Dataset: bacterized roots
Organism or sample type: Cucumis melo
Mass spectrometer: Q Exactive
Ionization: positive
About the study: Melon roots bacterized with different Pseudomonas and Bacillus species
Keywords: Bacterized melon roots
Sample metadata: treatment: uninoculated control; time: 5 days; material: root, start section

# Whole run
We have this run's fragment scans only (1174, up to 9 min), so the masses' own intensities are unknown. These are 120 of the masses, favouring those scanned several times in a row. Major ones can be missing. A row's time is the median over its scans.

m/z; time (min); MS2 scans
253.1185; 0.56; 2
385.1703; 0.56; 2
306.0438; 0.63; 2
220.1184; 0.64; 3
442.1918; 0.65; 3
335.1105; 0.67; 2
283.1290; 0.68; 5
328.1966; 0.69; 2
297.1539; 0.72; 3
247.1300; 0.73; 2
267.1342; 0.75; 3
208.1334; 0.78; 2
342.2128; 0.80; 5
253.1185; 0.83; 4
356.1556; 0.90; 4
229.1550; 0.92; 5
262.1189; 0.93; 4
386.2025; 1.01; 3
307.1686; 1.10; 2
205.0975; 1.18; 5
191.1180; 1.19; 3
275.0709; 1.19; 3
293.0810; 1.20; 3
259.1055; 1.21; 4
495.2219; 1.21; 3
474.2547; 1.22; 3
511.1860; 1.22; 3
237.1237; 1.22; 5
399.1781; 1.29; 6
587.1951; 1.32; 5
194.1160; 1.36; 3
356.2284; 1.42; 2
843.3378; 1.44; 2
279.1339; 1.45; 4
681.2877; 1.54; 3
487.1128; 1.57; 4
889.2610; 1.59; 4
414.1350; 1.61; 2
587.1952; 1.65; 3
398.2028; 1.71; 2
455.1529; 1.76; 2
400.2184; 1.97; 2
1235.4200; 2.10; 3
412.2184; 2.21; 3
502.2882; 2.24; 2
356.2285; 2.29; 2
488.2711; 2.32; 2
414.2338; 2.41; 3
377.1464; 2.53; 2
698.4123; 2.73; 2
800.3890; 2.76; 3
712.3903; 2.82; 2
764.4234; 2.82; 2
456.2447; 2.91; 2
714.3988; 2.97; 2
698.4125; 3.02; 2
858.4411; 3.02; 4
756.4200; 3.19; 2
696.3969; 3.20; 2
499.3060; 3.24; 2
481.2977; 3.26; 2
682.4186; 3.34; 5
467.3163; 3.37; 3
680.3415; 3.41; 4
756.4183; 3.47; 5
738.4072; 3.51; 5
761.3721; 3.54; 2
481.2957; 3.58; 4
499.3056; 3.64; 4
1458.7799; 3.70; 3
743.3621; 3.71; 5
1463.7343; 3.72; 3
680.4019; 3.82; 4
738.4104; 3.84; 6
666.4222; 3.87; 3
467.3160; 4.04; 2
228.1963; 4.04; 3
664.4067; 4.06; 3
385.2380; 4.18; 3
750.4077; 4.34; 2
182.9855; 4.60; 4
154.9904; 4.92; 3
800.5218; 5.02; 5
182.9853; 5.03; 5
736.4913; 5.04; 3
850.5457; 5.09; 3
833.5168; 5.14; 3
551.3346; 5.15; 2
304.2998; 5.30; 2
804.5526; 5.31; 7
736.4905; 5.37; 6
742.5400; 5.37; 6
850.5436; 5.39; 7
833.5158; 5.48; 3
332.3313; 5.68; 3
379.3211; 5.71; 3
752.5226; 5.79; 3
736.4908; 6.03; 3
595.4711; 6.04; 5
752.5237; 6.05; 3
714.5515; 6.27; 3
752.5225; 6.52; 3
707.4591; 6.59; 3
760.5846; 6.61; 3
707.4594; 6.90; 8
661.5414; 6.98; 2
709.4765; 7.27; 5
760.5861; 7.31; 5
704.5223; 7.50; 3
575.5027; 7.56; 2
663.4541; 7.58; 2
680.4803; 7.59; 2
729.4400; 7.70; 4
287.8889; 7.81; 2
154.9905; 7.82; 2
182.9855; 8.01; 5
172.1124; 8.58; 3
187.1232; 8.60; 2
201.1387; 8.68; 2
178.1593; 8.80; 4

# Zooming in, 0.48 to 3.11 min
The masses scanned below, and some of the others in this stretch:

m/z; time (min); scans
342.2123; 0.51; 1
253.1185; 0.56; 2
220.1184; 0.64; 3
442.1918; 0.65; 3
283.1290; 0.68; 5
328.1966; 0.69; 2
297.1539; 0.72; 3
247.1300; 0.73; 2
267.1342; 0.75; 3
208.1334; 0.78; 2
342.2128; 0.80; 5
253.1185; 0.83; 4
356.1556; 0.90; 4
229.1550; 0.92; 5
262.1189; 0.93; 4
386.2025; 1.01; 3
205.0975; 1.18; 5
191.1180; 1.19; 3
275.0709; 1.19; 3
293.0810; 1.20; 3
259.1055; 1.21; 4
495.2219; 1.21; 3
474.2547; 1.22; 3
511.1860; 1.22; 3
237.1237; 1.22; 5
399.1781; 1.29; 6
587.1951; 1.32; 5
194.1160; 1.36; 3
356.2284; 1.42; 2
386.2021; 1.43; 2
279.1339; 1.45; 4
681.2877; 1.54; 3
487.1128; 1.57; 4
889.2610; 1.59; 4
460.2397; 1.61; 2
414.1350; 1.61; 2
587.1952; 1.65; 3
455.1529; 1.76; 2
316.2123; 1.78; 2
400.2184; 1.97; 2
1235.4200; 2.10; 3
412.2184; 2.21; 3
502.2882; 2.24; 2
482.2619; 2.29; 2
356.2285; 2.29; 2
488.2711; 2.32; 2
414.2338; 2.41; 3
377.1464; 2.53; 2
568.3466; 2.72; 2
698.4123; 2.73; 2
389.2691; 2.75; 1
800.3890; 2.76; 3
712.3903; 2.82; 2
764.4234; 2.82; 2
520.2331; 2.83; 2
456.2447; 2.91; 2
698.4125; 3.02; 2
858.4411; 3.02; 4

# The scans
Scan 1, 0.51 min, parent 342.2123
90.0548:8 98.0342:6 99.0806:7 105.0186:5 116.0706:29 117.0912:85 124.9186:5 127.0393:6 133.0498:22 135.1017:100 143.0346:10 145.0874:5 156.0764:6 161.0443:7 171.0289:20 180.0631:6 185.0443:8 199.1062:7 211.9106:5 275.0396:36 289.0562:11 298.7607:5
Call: Small ions: 156.0764 C6H10N3O2+, 135.1017 C6H15O3+, 133.0498 C5H9O4+, 127.0393 C6H7O3+, 117.0912 C6H13O2+, 116.0706 C5H10NO2+, 105.0186 C3H5O4+, 99.0806 C6H11O+, 90.0548 C3H8NO2+. No confident formula. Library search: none.

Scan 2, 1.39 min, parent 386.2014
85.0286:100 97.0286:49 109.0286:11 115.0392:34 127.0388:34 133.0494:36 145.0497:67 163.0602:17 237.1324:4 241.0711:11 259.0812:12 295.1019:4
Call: Ion C15H32NO10+, likely [M+NH4]+ of C15H28O10; structure open.
Possible structures for C15H28O10 [M+NH4]+ (probability): CCCCOC1OC(COC2OCC(O)C(O)C2O)C(O)C(O)C1O (in silico) (0.07); CCC(C)OC1OC(COC2OCC(O)C(O)C2O)C(O)C(O)C1O (in silico) (0.05); CC(C)COC1OC(COC2OCC(O)C(O)C2O)C(O)C(O)C1O (in silico) (0.04); none of these (0.84)
Fragment ions: 163.0602: C6H11O5+; 145.0497: C6H9O4+; 133.0494: C5H9O4+; 127.0388: C6H7O3+; 115.0392: C5H7O3+; 109.0286: C6H5O2+; 97.0286: C5H5O2+; 85.0286: C4H5O2+

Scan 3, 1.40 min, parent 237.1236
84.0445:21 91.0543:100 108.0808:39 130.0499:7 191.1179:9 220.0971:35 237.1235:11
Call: The ion is C12H17N2O3+. Likely class: Carboxylic acids and derivatives.
Fragment ions: 237.1235: precursor; 220.0971: C12H14NO3+; 191.1179: C11H15N2O+; 130.0499: C5H8NO3+; 108.0808: C7H10N+; 91.0543: C7H7+; 84.0445: C4H6NO+

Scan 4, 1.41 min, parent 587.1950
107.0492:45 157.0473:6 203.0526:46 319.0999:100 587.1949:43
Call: Ion C24H36NaO15+, likely [M+Na]+ of C24H36O15; structure open. Likely class: Fatty Acyls.
Possible structures for C24H36O15 [M+Na]+ (probability): CC(C)(OC1OC(CO)C(O)C(O)C1O)C(O)C(=O)OCc1ccc(OC2OC(CO)C(O)C(O)C2O)cc1 (0.45); CC(C)(O)C(OC1OC(CO)C(O)C(O)C1O)C(=O)OCc1ccc(OC2OC(CO)C(O)C(O)C2O)cc1 (in silico) (0.03); none of these (0.52)
Fragment ions: 587.1949: precursor; 319.0999: C11H20NaO9+; 203.0526: C6H12NaO6+; 157.0473: C5H10NaO4+; 107.0492: C7H7O+

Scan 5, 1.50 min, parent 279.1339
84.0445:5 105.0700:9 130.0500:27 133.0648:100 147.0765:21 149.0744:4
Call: The ion is C14H19N2O4+. Likely class: Carboxylic acids and derivatives.
Fragment ions: 147.0765: C5H11N2O3+; 133.0648: C9H9O+; 130.0500: C5H8NO3+; 105.0700: C8H9+; 84.0445: C4H6NO+

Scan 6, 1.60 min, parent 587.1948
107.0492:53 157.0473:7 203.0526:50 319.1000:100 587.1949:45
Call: Ion C24H36NaO15+, likely [M+Na]+ of C24H36O15; structure open. Likely class: Fatty Acyls.
Possible structures for C24H36O15 [M+Na]+ (probability): CC(C)(OC1OC(CO)C(O)C(O)C1O)C(O)C(=O)OCc1ccc(OC2OC(CO)C(O)C(O)C2O)cc1 (0.45); CC(C)(O)C(OC1OC(CO)C(O)C(O)C1O)C(=O)OCc1ccc(OC2OC(CO)C(O)C(O)C2O)cc1 (in silico) (0.03); none of these (0.52)
Fragment ions: 587.1949: precursor; 319.1000: C11H20NaO9+; 203.0526: C6H12NaO6+; 157.0473: C5H10NaO4+; 107.0492: C7H7O+

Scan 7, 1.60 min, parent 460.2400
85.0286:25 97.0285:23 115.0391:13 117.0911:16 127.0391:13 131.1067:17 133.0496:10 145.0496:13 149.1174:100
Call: Ion C18H38NO12+, likely [M+NH4]+ of C18H34O12; structure open.
Fragment ions: 149.1174: C7H17O3+; 145.0496: C6H9O4+; 133.0496: C5H9O4+; 131.1067: C7H15O2+; 127.0391: C6H7O3+; 117.0911: C6H13O2+; 115.0391: C5H7O3+; 97.0285: C5H5O2+; 85.0286: C4H5O2+

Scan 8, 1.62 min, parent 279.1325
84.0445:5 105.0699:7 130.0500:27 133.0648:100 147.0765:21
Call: Ion C14H19N2O4+, likely [M+H]+ of C14H18N2O4; structure open. Likely class: Carboxylic acids and derivatives.
Possible structures for C14H18N2O4 [M+H]+ (probability): NC(=O)CCC(NCC=Cc1ccc(O)cc1)C(=O)O (in silico) (0.08); NC(CCC(=O)NC1CCOc2ccccc21)C(=O)O (in silico) (0.05); none of these (0.87)
Fragment ions: 147.0765: C5H11N2O3+; 133.0648: C9H9O+; 130.0500: C5H8NO3+; 105.0699: C8H9+; 84.0445: C4H6NO+

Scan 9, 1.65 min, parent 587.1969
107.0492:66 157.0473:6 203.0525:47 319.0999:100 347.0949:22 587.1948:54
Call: Ion C24H36NaO15+, likely [M+Na]+ of C24H36O15; structure open. Likely class: Fatty Acyls.
Possible structures for C24H36O15 [M+Na]+ (probability): CC(C)(OC1OC(CO)C(O)C(O)C1O)C(O)C(=O)OCc1ccc(OC2OC(CO)C(O)C(O)C2O)cc1 (0.45); CC(C)(O)C(OC1OC(CO)C(O)C(O)C1O)C(=O)OCc1ccc(OC2OC(CO)C(O)C(O)C2O)cc1 (in silico) (0.03); none of these (0.52)
Fragment ions: 587.1948: precursor; 347.0949: C12H20NaO10+; 319.0999: C11H20NaO9+; 203.0525: C6H12NaO6+; 157.0473: C5H10NaO4+; 107.0492: C7H7O+

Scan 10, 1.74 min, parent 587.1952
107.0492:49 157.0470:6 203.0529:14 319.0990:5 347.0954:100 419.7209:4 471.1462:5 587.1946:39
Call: Ion C24H36NaO15+, likely [M+Na]+ of C24H36O15; structure open. Likely class: Organooxygen compounds.
Fragment ions: 587.1946: precursor; 471.1462: C19H28NaO12+; 347.0954: C12H20NaO10+; 319.0990: C11H20NaO9+; 203.0529: C6H12NaO6+; 157.0470: C5H10NaO4+; 107.0492: C7H7O+

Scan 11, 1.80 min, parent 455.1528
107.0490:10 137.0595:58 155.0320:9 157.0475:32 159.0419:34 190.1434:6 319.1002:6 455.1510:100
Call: Ion C19H28NaO11+, likely [M+Na]+ of C19H28O11; structure open.
Fragment ions: 455.1510: precursor; 319.1002: C11H20NaO9+; 159.0419: C8H8NaO2+; 157.0475: C5H10NaO4+; 155.0320: C5H8NaO4+; 137.0595: C8H9O2+; 107.0490: C7H7O+

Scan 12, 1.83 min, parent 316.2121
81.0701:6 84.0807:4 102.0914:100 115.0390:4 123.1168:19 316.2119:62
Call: Ion C16H30NO5+, likely [M+H]+ of C16H29NO5; structure open. Likely class: Fatty Acyls.
Possible structures for C16H29NO5 [M+H]+ (probability): COC(=O)CCC(=O)OCCN1C(C)(C)CC(O)CC1(C)C (0.11); CC1(C)CC(OC(=O)CCCC(=O)O)CC(C)(C)N1CCO (in silico) (0.03); COC(=O)CCC(=O)OC1CC(C)(C)N(CCO)C(C)(C)C1 (in silico) (0.03); none of these (0.83)
Fragment ions: 316.2119: precursor; 123.1168: C9H15+; 115.0390: C5H7O3+; 102.0914: C5H12NO+; 84.0807: C5H10N+; 81.0701: C6H9+

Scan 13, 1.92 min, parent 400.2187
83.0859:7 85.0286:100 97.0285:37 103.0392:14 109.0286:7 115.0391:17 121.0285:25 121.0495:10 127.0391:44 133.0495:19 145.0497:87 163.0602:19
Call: Ion C16H34NO10+, likely [M+NH4]+ of C16H30O10; structure open. Likely class: Fatty Acyls.
Possible structures for C16H30O10 [M+NH4]+ (probability): CC(C)CCOC1OC(COC2OCC(O)C(O)C2O)C(O)C(O)C1O (0.13); CCCCCOC1OC(COC2OCC(O)C(O)C2O)C(O)C(O)C1O (in silico) (0.07); none of these (0.80)
Fragment ions: 163.0602: C6H11O5+; 145.0497: C6H9O4+; 133.0495: C5H9O4+; 127.0391: C6H7O3+; 121.0495: C4H9O4+; 121.0285: C7H5O2+; 115.0391: C5H7O3+; 109.0286: C6H5O2+; 103.0392: C4H7O3+; 97.0285: C5H5O2+; 85.0286: C4H5O2+; 83.0859: C6H11+

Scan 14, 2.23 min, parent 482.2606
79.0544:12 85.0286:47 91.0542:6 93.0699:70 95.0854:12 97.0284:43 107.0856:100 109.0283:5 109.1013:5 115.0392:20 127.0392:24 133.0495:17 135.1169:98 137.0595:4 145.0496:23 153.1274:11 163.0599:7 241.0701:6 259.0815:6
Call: Ion C21H40NO11+, likely [M+NH4]+ of C21H36O11; structure open. Likely class: Prenol lipids.
Fragment ions: 259.0815: C11H15O7+; 241.0701: C11H13O6+; 163.0599: C6H11O5+; 153.1274: C10H17O+; 145.0496: C6H9O4+; 137.0595: C8H9O2+; 135.1169: C10H15+; 133.0495: C5H9O4+; 127.0392: C6H7O3+; 115.0392: C5H7O3+; 109.1013: C8H13+; 109.0283: C6H5O2+; 107.0856: C8H11+; 97.0284: C5H5O2+; 95.0854: C7H11+; 93.0699: C7H9+; 91.0542: C7H7+; 85.0286: C4H5O2+; 79.0544: C6H7+

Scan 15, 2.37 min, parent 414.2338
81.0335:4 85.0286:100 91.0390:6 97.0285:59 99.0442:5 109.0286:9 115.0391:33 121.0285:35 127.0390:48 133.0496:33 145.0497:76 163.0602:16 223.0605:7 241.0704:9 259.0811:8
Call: Ion C17H36NO10+, likely [M+NH4]+ of C17H32O10; structure open. Likely class: Fatty Acyls.
Possible structures for C17H32O10 [M+NH4]+ (probability): hexyl 6-O-pentopyranosylhexopyranoside, CCCCCCOC1OC(COC2OCC(O)C(O)C2O)C(O)C(O)C1O (0.42); 1-Hexanol arabinosylglucoside, CCCCCCOC1OC(COC2OC(CO)C(O)C2O)C(O)C(O)C1O (0.09); none of these (0.49)
Fragment ions: 223.0605: C11H11O5+; 163.0602: C6H11O5+; 145.0497: C6H9O4+; 133.0496: C5H9O4+; 127.0390: C6H7O3+; 121.0285: C7H5O2+; 115.0391: C5H7O3+; 109.0286: C6H5O2+; 99.0442: C5H7O2+; 97.0285: C5H5O2+; 91.0390: C3H7O3+; 85.0286: C4H5O2+; 81.0335: C5H5O+

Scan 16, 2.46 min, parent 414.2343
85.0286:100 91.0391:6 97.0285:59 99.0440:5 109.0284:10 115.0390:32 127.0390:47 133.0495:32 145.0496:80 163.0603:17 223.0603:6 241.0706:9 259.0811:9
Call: Ion C17H36NO10+, likely [M+NH4]+ of C17H32O10; structure open. Likely class: Fatty Acyls.
Possible structures for C17H32O10 [M+NH4]+ (probability): hexyl 6-O-pentopyranosylhexopyranoside, CCCCCCOC1OC(COC2OCC(O)C(O)C2O)C(O)C(O)C1O (0.42); 1-Hexanol arabinosylglucoside, CCCCCCOC1OC(COC2OC(CO)C(O)C2O)C(O)C(O)C1O (0.09); none of these (0.49)
Fragment ions: 223.0603: C11H11O5+; 163.0603: C6H11O5+; 145.0496: C6H9O4+; 133.0495: C5H9O4+; 127.0390: C6H7O3+; 115.0390: C5H7O3+; 109.0284: C6H5O2+; 99.0440: C5H7O2+; 97.0285: C5H5O2+; 91.0391: C3H7O3+; 85.0286: C4H5O2+

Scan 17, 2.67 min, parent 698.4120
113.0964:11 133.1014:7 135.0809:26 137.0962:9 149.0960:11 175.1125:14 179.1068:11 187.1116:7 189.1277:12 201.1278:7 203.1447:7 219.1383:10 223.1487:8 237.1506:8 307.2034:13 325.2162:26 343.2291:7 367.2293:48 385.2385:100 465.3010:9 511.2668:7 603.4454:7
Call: The ion is C36H60NO12+. Likely class: Steroids and steroid derivatives.
Fragment ions: 385.2385: C24H33O4+; 367.2293: C27H29N+•; 325.2162: C22H29O2+; 223.1487: C17H19+; 219.1383: C14H19O2+; 201.1278: C14H17O+; 189.1277: C13H17O+; 187.1116: C13H15O+; 179.1068: C11H15O2+; 175.1125: C12H15O+; 149.0960: C10H13O+; 137.0962: C9H13O+; 135.0809: C9H11O+; 133.1014: C10H13+; 113.0964: C7H13O+

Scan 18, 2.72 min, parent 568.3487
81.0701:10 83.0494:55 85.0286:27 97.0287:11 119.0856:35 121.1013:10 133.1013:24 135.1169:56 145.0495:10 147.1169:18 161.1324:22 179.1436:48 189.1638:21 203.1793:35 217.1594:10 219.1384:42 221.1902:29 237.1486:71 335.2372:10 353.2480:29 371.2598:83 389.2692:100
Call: Ion C30H50NO9+, likely [M+NH4]+ of C30H46O9; structure open.
Fragment ions: 389.2692: C24H37O4+; 371.2598: C24H35O3+; 237.1486: C14H21O3+; 221.1902: C15H25O+; 219.1384: C14H19O2+; 217.1594: C15H21O+; 203.1793: C15H23+; 189.1638: C14H21+; 179.1436: C12H19O+; 161.1324: C12H17+; 147.1169: C11H15+; 145.0495: C6H9O4+; 135.1169: C10H15+; 133.1013: C10H13+; 121.1013: C9H13+; 119.0856: C9H11+; 97.0287: C5H5O2+; 85.0286: C4H5O2+; 83.0494: C5H7O+; 81.0701: C6H9+

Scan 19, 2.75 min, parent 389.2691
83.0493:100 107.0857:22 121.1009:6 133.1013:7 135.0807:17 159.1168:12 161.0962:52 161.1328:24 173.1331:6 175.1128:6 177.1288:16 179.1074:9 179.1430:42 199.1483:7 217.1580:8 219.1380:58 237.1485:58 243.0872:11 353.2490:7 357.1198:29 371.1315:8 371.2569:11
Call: The ion is C24H37O4+.
Fragment ions: 371.2569: C24H35O3+; 353.2490: C24H33O2+; 237.1485: C14H21O3+; 219.1380: C14H19O2+; 217.1580: C15H21O+; 199.1483: C15H19+; 179.1430: C12H19O+; 179.1074: C11H15O2+; 175.1128: C12H15O+; 173.1331: C13H17+; 161.1328: C12H17+; 161.0962: C11H13O+; 159.1168: C12H15+; 135.0807: C9H11O+; 133.1013: C10H13+; 121.1009: C9H13+; 107.0857: C8H11+; 83.0493: C5H7O+

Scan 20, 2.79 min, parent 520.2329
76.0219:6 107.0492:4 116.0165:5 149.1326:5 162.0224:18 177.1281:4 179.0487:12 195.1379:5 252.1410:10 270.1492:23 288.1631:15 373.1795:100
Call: Ion C22H38N3O9S+, likely [M+H]+ of C22H37N3O9S; structure open. Likely class: Carboxylic acids and derivatives.
Fragment ions: 373.1795: C17H29N2O5S+; 288.1631: C14H26NO3S+; 252.1410: C14H22NOS+; 195.1379: C12H19O2+; 177.1281: C12H17O+; 162.0224: C5H8NO3S+; 149.1326: C11H17+; 116.0165: C4H6NOS+; 107.0492: C7H7O+; 76.0219: C2H6NS+

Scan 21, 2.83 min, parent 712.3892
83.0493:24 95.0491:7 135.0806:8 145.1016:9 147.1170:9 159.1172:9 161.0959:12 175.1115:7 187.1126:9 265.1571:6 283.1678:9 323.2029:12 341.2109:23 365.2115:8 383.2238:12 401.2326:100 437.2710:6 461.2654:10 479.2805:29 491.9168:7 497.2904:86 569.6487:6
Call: Ion C36H58NO13+, likely [M+NH4]+ of C36H54O13; structure open.
Fragment ions: 401.2326: C24H33O5+; 383.2238: C27H29NO+•; 365.2115: C24H29O3+; 341.2109: C22H29O3+; 187.1126: C13H15O+; 175.1115: C12H15O+; 161.0959: C11H13O+; 159.1172: C12H15+; 147.1170: C11H15+; 145.1016: C11H13+; 135.0806: C9H11O+; 95.0491: C6H7O+; 83.0493: C5H7O+

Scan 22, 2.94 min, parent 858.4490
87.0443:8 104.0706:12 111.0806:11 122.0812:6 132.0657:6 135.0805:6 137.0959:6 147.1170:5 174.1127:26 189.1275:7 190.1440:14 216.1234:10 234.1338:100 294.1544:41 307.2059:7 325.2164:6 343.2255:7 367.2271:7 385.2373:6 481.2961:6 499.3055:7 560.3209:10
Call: The ion is C42H68NO17+.
Fragment ions: 560.3209: C31H46NO8+; 499.3055: C30H43O6+; 481.2961: C30H41O5+; 385.2373: C24H33O4+; 367.2271: C24H31O3+; 325.2164: C22H29O2+; 307.2059: C22H27O+; 294.1544: C12H24NO7+; 234.1338: C10H20NO5+; 216.1234: C10H18NO4+; 190.1440: C9H20NO3+; 189.1275: C13H17O+; 174.1127: C8H16NO3+; 147.1170: C11H15+; 137.0959: C9H13O+; 135.0805: C9H11O+; 132.0657: C5H10NO3+; 122.0812: C4H12NO3+; 111.0806: C7H11O+; 104.0706: C4H10NO2+; 87.0443: C4H7O2+

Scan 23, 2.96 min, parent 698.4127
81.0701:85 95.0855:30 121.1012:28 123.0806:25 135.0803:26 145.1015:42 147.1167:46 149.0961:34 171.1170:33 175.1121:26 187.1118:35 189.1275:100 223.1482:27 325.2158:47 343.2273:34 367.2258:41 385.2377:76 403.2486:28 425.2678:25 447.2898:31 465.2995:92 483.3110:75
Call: Ion C36H60NO12+, likely [M+NH4]+ of C36H56O12; structure open. Likely class: Steroids and steroid derivatives.
Possible structures for C36H56O12 [M+NH4]+ (probability): CC(=CC1CC(C)(O)C2C(CC3(C)C4C(O)C=C5C(CC(OC6OC(CO)C(O)C(O)C6O)C(O)C5(C)C)C4(C)C(=O)CC23C)O1)CO (0.07); CC(C)(O)C=CC(O)C(C)(O)C1C(O)CC2(C)C3CC=C4C(CC(OC5OC(CO)C(O)C(O)C5O)C(=O)C4(C)C)C3(C)C(=O)CC12C (in silico) (0.06); none of these (0.87)
Fragment ions: 403.2486: C24H35O5+; 385.2377: C24H33O4+; 367.2258: C24H31O3+; 343.2273: C22H31O3+; 325.2158: C22H29O2+; 223.1482: C17H19+; 189.1275: C13H17O+; 187.1118: C13H15O+; 175.1121: C12H15O+; 171.1170: C13H15+; 149.0961: C10H13O+; 147.1167: C11H15+; 145.1015: C11H13+; 135.0803: C9H11O+; 123.0806: C8H11O+; 121.1012: C9H13+; 95.0855: C7H11+; 81.0701: C6H9+

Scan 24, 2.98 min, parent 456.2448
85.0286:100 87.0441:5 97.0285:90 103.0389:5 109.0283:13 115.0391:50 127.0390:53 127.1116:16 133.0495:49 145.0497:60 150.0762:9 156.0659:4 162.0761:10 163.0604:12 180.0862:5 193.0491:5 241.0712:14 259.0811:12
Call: Ion C19H38NO11+, likely [M+NH4]+ of C19H34O11; structure open.
Fragment ions: 241.0712: C11H13O6+; 193.0491: C10H9O4+; 180.0862: C6H14NO5+; 163.0604: C6H11O5+; 162.0761: C6H12NO4+; 156.0659: C7H10NO3+; 150.0762: C5H12NO4+; 145.0497: C6H9O4+; 133.0495: C5H9O4+; 127.1116: C8H15O+; 127.0390: C6H7O3+; 115.0391: C5H7O3+; 109.0283: C6H5O2+; 103.0389: C4H7O3+; 97.0285: C5H5O2+; 87.0441: C4H7O2+; 85.0286: C4H5O2+

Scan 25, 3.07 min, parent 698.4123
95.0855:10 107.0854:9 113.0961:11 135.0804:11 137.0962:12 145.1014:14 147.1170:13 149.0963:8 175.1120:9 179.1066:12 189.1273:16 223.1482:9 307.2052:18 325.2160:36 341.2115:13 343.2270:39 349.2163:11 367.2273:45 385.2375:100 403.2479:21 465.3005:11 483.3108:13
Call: Ion C36H60NO12+, likely [M+NH4]+ of C36H56O12; structure open. Likely class: Steroids and steroid derivatives.
Possible structures for C36H56O12 [M+NH4]+ (probability): CC(C)(O)C=CC(O)C(C)(O)C1C(O)CC2(C)C3CC=C4C(CC(OC5OC(CO)C(O)C(O)C5O)C(=O)C4(C)C)C3(C)C(=O)CC12C (in silico) (0.11); CC1(C)C(=O)C(OC2OC(CO)C(O)C(O)C2O)CC2C1=CCC1C2(C)C(=O)CC2(C)C(C3(C)OC(C(C)(C)O)CC3O)C(O)CC12C (0.06); CC(=CC1CC(C)(O)C2C(CC3(C)C4C(O)C=C5C(CC(OC6OC(CO)C(O)C(O)C6O)C(O)C5(C)C)C4(C)C(=O)CC23C)O1)CO (0.04); none of these (0.79)
Fragment ions: 403.2479: C24H35O5+; 385.2375: C24H33O4+; 367.2273: C24H31O3+; 349.2163: C24H29O2+; 343.2270: C22H31O3+; 341.2115: C22H29O3+; 325.2160: C22H29O2+; 307.2052: C22H27O+; 223.1482: C17H19+; 189.1273: C13H17O+; 179.1066: C11H15O2+; 175.1120: C12H15O+; 149.0963: C10H13O+; 147.1170: C11H15+; 145.1014: C11H13+; 137.0962: C9H13O+; 135.0804: C9H11O+; 113.0961: C7H13O+; 107.0854: C8H11+; 95.0855: C7H11+

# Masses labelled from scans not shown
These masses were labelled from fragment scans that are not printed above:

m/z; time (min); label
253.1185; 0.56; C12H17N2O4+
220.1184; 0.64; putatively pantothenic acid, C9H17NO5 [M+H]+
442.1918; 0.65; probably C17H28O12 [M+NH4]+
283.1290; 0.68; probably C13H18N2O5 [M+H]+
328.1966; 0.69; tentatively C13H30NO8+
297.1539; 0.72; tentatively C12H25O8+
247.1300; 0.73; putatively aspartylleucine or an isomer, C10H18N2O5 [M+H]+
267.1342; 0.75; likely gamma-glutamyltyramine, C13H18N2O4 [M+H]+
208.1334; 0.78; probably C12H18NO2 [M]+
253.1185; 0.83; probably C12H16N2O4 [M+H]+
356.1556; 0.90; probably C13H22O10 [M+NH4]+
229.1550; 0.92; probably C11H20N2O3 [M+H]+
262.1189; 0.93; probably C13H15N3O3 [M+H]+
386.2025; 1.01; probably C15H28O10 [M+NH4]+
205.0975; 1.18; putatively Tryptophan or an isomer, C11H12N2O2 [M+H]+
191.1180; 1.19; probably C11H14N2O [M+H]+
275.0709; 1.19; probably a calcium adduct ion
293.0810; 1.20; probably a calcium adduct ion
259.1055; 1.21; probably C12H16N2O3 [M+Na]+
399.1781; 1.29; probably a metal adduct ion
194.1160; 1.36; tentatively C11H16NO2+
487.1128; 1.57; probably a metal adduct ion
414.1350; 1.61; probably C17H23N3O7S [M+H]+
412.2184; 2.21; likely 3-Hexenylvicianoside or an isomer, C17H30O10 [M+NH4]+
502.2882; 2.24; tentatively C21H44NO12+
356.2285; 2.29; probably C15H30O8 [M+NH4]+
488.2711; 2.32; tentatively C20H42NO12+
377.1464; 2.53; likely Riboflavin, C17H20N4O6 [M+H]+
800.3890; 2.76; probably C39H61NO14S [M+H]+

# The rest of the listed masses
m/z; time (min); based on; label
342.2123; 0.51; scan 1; unlabelled
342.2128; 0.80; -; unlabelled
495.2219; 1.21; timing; probably [2M+Na]+ of the molecule that gives 259.1055 (C12H16N2O3)
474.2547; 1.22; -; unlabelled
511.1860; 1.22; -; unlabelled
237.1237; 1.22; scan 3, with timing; probably [M+H]+ of the molecule that gives 259.1055 (C12H16N2O3)
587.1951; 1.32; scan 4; probably C24H36O15 [M+Na]+
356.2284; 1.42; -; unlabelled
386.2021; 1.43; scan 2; probably C15H28O10 [M+NH4]+
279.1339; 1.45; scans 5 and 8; probably C14H18N2O4 [M+H]+
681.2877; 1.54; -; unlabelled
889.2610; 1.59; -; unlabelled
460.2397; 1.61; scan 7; probably C18H34O12 [M+NH4]+
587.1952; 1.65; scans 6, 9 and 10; probably C24H36O15 [M+Na]+
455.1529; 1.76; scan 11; probably C19H28O11 [M+Na]+
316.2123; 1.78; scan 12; probably C16H29NO5 [M+H]+
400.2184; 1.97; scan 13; probably C16H30O10 [M+NH4]+
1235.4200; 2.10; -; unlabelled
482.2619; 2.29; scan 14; probably C21H36O11 [M+NH4]+
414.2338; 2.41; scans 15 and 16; probably C17H32O10 [M+NH4]+
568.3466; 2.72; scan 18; probably C30H46O9 [M+NH4]+
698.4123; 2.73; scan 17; C36H60NO12+
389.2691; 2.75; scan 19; C24H37O4+
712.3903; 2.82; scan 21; probably C36H54O13 [M+NH4]+
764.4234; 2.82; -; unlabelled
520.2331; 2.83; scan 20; probably C22H37N3O9S [M+H]+
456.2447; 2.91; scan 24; probably C19H34O11 [M+NH4]+
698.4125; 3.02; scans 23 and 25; probably C36H56O12 [M+NH4]+
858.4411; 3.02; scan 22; C42H68NO17+

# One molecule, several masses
- At 1.21 min, 3 masses probably come from one molecule, C12H16N2O3: 259.1055 [M+Na]+, 237.1237 [M+H]+ and 495.2219 [2M+Na]+.